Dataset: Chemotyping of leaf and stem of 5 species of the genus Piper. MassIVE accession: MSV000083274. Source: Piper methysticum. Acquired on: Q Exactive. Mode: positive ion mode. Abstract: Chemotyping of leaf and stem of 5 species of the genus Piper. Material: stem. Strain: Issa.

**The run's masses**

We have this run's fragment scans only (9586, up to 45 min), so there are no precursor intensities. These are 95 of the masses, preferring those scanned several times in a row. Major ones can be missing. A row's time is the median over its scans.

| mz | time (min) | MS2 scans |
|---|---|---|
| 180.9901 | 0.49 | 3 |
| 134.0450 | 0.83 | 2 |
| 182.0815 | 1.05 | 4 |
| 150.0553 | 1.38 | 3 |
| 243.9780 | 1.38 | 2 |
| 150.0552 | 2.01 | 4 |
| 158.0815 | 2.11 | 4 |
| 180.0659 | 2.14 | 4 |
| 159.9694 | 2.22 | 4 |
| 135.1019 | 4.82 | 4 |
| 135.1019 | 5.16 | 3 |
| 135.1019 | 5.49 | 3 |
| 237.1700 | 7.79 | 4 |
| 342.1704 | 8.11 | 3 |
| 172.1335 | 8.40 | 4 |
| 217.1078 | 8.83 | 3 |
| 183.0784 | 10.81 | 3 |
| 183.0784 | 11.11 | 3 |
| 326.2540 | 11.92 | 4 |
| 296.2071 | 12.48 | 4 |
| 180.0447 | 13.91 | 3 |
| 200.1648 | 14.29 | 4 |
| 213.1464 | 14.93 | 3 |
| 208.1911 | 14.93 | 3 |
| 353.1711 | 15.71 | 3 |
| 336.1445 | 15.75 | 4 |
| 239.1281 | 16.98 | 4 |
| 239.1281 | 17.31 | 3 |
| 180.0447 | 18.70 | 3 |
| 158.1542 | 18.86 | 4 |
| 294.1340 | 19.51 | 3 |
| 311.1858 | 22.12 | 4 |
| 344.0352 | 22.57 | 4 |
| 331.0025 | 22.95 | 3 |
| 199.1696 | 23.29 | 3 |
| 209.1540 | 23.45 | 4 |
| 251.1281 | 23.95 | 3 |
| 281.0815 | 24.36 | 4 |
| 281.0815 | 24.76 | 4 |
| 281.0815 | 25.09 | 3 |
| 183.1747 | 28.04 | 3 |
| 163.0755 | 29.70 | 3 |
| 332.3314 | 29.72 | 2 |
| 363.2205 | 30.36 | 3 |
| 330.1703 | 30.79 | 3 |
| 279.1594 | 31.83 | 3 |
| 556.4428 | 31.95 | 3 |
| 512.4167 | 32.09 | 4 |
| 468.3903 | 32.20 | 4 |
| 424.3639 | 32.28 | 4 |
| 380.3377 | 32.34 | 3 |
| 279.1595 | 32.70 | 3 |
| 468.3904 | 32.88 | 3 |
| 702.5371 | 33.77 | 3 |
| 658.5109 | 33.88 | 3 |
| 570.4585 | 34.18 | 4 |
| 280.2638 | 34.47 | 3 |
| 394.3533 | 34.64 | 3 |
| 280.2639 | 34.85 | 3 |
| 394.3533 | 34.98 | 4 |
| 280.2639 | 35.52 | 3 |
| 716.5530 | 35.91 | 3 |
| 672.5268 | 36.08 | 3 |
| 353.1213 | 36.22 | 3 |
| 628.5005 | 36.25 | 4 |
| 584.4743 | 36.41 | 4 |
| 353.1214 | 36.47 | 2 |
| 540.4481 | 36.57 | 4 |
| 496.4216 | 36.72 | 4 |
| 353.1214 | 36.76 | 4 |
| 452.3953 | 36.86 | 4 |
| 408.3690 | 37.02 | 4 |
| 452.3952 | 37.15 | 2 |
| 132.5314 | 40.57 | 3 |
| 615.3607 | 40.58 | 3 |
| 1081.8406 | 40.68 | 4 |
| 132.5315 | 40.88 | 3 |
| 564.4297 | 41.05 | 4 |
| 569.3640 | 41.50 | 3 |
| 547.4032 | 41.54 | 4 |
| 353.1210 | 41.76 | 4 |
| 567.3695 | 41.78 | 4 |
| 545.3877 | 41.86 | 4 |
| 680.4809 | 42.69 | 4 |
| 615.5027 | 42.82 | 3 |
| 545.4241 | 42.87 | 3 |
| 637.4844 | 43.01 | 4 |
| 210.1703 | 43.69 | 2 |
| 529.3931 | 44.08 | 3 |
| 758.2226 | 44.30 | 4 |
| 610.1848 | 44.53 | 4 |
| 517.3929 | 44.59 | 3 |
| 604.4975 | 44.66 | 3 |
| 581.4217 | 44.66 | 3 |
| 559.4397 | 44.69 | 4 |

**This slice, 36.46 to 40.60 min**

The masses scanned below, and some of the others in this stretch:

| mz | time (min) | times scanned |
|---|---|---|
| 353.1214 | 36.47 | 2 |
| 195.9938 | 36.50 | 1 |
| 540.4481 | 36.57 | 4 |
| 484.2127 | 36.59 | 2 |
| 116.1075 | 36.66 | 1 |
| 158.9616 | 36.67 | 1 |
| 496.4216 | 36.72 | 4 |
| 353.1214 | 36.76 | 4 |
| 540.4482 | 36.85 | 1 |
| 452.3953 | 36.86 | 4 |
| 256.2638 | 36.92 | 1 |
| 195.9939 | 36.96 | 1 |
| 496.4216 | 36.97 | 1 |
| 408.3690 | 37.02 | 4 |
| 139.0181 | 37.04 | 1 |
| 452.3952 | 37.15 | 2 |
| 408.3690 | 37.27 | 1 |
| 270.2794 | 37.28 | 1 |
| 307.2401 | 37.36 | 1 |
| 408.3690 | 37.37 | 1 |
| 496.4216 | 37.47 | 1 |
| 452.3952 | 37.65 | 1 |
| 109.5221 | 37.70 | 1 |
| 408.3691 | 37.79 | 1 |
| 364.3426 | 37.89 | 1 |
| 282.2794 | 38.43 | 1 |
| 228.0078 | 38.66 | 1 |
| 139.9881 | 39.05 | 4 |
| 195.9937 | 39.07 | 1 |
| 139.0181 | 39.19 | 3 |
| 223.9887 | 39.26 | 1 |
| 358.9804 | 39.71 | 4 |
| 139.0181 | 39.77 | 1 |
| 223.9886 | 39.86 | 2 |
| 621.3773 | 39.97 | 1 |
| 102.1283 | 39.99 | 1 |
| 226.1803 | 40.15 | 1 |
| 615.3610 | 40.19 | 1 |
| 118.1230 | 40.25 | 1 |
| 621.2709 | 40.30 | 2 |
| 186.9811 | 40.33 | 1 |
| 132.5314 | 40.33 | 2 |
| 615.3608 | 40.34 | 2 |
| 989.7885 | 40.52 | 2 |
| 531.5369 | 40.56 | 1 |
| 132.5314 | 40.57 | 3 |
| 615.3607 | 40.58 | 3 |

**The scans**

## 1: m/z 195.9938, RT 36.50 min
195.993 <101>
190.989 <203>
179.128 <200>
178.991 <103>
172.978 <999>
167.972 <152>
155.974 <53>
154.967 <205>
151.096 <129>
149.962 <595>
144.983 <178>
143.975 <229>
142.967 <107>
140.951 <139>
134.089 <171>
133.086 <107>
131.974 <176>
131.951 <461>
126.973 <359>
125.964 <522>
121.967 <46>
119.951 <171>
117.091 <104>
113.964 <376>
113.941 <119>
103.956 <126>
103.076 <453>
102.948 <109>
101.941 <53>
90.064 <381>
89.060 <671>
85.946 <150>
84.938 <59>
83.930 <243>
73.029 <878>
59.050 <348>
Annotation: Reads as inorganic or metal-containing ion.

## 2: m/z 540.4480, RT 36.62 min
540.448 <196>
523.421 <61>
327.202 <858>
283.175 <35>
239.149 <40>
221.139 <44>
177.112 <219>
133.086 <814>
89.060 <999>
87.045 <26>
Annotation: Likely formula C28H58O8 ([M+NH4]+, ion C28H62NO8+).
Peak formulas, by exact mass:
- 540.448: C28H62NO8+ (precursor)
- 523.421: C28H59O8+ loss of NH3
- 327.202: C14H31O8+
Candidates for C28H58O8 [M+NH4]+, with the chance of each:
- CCCCCCCCCCCCCCOCCOCCOCCOCCOCCOCCOCCO (0.59)
- other (0.41)

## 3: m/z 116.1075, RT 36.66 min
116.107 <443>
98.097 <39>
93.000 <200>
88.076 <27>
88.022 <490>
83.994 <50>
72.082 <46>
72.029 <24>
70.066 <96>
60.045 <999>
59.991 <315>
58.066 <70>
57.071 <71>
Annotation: The ion is C6H14NO+.

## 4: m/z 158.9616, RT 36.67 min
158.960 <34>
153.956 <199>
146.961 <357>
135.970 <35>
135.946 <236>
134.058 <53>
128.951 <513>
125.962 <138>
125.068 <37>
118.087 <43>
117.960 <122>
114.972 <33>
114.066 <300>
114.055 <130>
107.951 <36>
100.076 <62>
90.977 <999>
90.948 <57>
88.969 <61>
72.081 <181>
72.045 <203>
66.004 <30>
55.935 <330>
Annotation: Reads as salt cluster ion.

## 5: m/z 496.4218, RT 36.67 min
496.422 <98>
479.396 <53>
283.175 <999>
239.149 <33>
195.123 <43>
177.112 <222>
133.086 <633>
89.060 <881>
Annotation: Likely formula C26H54O7 ([M+NH4]+, ion C26H58NO7+). Likely class: Organooxygen compounds.
Peak formulas, by exact mass:
- 496.422: C26H58NO7+ (precursor)
- 283.175: C12H27O7+
- 195.123: C8H19O5+

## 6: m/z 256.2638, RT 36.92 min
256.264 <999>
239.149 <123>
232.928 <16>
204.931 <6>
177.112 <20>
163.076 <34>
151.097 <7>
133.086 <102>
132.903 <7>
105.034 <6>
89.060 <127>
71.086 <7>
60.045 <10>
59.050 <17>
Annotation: Ion formula probably C16H34NO+. The call may need more than this one scan.

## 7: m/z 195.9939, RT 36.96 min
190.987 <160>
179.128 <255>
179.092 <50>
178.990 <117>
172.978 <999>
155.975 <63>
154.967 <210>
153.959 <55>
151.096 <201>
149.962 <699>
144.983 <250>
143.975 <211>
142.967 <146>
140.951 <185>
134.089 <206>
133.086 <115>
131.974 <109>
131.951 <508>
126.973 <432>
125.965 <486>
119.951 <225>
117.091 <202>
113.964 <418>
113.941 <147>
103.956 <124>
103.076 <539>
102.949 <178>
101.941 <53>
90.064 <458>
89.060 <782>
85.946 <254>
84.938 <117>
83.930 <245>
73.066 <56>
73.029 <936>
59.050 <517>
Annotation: Reads as inorganic or metal-containing ion.

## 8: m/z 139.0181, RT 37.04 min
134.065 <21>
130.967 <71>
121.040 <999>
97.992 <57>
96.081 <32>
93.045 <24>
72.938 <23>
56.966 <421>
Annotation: Reads as calcium adduct ion (CaC4H7N2O+).

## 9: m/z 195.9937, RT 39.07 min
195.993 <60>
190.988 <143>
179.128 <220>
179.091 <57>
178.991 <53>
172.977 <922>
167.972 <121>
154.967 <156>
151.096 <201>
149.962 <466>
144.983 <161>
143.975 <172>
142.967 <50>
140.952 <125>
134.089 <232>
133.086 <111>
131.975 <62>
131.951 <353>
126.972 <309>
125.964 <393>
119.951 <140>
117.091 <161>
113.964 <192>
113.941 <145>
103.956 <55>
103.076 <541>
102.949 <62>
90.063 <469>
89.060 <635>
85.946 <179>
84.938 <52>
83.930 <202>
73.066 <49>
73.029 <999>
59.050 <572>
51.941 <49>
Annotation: Reads as inorganic or metal-containing ion.

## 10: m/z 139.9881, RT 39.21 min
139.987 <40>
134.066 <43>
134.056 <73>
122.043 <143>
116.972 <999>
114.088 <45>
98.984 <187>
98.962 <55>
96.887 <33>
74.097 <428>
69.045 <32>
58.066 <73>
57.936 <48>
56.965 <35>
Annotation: Reads as inorganic or metal-containing ion.

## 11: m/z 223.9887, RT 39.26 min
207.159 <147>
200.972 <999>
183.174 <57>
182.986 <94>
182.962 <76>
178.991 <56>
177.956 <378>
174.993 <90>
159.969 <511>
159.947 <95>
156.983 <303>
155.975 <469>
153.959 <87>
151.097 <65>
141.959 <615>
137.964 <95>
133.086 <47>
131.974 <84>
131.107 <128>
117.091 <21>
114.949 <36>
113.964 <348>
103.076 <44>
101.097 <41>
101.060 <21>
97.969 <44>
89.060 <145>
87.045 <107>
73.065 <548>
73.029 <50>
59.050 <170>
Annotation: Reads as inorganic or metal-containing ion.

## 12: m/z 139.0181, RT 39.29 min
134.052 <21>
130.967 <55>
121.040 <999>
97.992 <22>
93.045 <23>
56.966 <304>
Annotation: Reads as calcium adduct ion (CaC4H7N2O+).

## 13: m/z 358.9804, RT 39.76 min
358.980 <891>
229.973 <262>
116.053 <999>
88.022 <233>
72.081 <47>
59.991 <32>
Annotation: Reads as aluminium adduct ion (AlC15H8O7S+).

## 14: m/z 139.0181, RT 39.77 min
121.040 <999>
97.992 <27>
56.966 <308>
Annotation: Reads as calcium adduct ion (CaC4H7N2O+).

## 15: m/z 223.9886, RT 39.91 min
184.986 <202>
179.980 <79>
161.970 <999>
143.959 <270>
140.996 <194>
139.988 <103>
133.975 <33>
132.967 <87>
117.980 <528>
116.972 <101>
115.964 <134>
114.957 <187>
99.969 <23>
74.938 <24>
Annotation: Reads as inorganic or metal-containing ion.

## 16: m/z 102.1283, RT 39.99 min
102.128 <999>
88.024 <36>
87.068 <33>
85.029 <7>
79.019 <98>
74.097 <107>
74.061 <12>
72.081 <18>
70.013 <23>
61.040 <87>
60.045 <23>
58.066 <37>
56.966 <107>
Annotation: Ion formula probably C6H16N+.

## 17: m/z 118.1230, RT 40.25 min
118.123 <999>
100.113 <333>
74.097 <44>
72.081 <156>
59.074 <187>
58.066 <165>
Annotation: Likely N,N-Diethylethanolamine, CCN(CC)CCO (C6H15NO, [M+H]+). Likely class: Organonitrogen compounds.
Peak formulas, by exact mass:
- 118.123: C6H16NO+ (precursor)
- 100.113: C6H14N+ loss of H2O
- 74.097: C4H12N+ loss of C2H4O
- 72.081: C4H10N+ loss of C2H6O
- 58.066: C3H8N+ loss of C3H8O
Candidates for C6H15NO [M+H]+, with the chance of each:
- N,N-Diethylethanolamine, CCN(CC)CCO (0.80)
- other (0.20)

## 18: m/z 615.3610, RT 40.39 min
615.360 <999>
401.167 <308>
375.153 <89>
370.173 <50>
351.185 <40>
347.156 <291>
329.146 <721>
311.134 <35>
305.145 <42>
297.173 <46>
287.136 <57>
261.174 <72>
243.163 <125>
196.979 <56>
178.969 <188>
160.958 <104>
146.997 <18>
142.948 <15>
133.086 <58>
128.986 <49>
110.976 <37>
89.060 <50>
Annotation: Fragments with one fitting formula: 133.086 C6H13O3+, 89.060 C4H9O2+. No formula scored well. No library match.

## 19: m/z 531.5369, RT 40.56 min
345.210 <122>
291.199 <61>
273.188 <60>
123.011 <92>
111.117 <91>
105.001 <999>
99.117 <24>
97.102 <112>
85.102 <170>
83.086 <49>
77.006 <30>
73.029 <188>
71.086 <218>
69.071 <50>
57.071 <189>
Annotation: Fragments with one fitting formula: 111.117 C8H15+, 97.102 C7H13+. No formula scored well. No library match.

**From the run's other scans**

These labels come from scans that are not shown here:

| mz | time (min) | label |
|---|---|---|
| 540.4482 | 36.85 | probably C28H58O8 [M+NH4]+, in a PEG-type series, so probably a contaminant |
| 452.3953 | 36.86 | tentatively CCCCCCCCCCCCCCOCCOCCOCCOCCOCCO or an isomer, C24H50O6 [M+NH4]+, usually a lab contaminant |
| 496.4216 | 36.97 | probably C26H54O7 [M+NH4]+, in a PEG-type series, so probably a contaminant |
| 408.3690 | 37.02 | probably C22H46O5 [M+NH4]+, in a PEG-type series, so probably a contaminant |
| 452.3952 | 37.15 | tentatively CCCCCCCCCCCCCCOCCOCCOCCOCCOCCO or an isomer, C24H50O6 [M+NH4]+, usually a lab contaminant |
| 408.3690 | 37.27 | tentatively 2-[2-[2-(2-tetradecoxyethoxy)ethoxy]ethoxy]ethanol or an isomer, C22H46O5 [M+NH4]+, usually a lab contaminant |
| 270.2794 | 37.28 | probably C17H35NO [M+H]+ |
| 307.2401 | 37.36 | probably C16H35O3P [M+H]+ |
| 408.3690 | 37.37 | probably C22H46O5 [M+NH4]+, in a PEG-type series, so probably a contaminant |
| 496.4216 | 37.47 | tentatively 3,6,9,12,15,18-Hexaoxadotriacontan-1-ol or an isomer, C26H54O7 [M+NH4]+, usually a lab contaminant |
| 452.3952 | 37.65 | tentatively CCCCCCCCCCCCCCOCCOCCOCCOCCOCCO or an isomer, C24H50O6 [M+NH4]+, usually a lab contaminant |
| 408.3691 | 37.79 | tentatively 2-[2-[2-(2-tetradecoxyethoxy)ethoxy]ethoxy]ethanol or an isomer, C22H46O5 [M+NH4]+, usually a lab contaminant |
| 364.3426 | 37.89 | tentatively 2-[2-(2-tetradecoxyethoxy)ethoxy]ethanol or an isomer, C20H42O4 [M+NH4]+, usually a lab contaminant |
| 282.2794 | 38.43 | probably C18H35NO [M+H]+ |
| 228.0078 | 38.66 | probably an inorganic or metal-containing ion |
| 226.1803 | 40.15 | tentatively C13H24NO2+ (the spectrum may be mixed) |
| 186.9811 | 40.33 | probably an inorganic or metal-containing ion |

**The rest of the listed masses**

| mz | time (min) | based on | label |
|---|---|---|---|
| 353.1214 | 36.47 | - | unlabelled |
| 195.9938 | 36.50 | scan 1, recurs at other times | probably an inorganic or metal-containing ion (perhaps background, or a peak's tail) |
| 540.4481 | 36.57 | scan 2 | probably C28H58O8 [M+NH4]+, in a PEG-type series, so probably a contaminant |
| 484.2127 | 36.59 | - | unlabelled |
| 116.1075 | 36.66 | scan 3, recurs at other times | probably C6H14NO+ (perhaps background, or a peak's tail) |
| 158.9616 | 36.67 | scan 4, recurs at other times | probably a salt cluster ion (perhaps background, or a peak's tail) |
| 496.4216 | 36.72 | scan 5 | probably C26H54O7 [M+NH4]+, in a PEG-type series, so probably a contaminant |
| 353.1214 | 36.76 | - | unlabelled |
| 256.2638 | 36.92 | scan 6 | tentatively C16H34NO+ |
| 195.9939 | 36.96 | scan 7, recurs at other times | probably an inorganic or metal-containing ion (perhaps background, or a peak's tail) |
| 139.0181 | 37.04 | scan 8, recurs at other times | probably a calcium adduct ion (perhaps background, or a peak's tail) |
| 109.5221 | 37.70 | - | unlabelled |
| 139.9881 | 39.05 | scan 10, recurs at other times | probably an inorganic or metal-containing ion (perhaps background, or a peak's tail) |
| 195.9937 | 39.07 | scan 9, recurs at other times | probably an inorganic or metal-containing ion (perhaps background, or a peak's tail) |
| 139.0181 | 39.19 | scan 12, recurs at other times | probably a calcium adduct ion (perhaps background, or a peak's tail) |
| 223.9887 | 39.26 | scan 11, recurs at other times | probably an inorganic or metal-containing ion (perhaps background, or a peak's tail) |
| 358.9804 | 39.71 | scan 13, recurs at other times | probably an aluminium adduct ion (perhaps background, or a peak's tail) |
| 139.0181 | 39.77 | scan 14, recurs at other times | probably a calcium adduct ion (perhaps background, or a peak's tail) |
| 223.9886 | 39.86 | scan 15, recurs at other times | probably an inorganic or metal-containing ion (perhaps background, or a peak's tail) |
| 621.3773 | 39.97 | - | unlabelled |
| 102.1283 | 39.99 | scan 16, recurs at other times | tentatively C6H16N+ (perhaps background, or a peak's tail) |
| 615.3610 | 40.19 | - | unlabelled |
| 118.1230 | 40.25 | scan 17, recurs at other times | likely N,N-Diethylethanolamine, C6H15NO [M+H]+, usually a lab contaminant (perhaps background, or a peak's tail) |
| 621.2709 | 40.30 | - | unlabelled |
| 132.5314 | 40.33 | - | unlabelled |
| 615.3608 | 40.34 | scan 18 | unlabelled |
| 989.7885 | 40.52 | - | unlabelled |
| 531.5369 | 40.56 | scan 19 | unlabelled |
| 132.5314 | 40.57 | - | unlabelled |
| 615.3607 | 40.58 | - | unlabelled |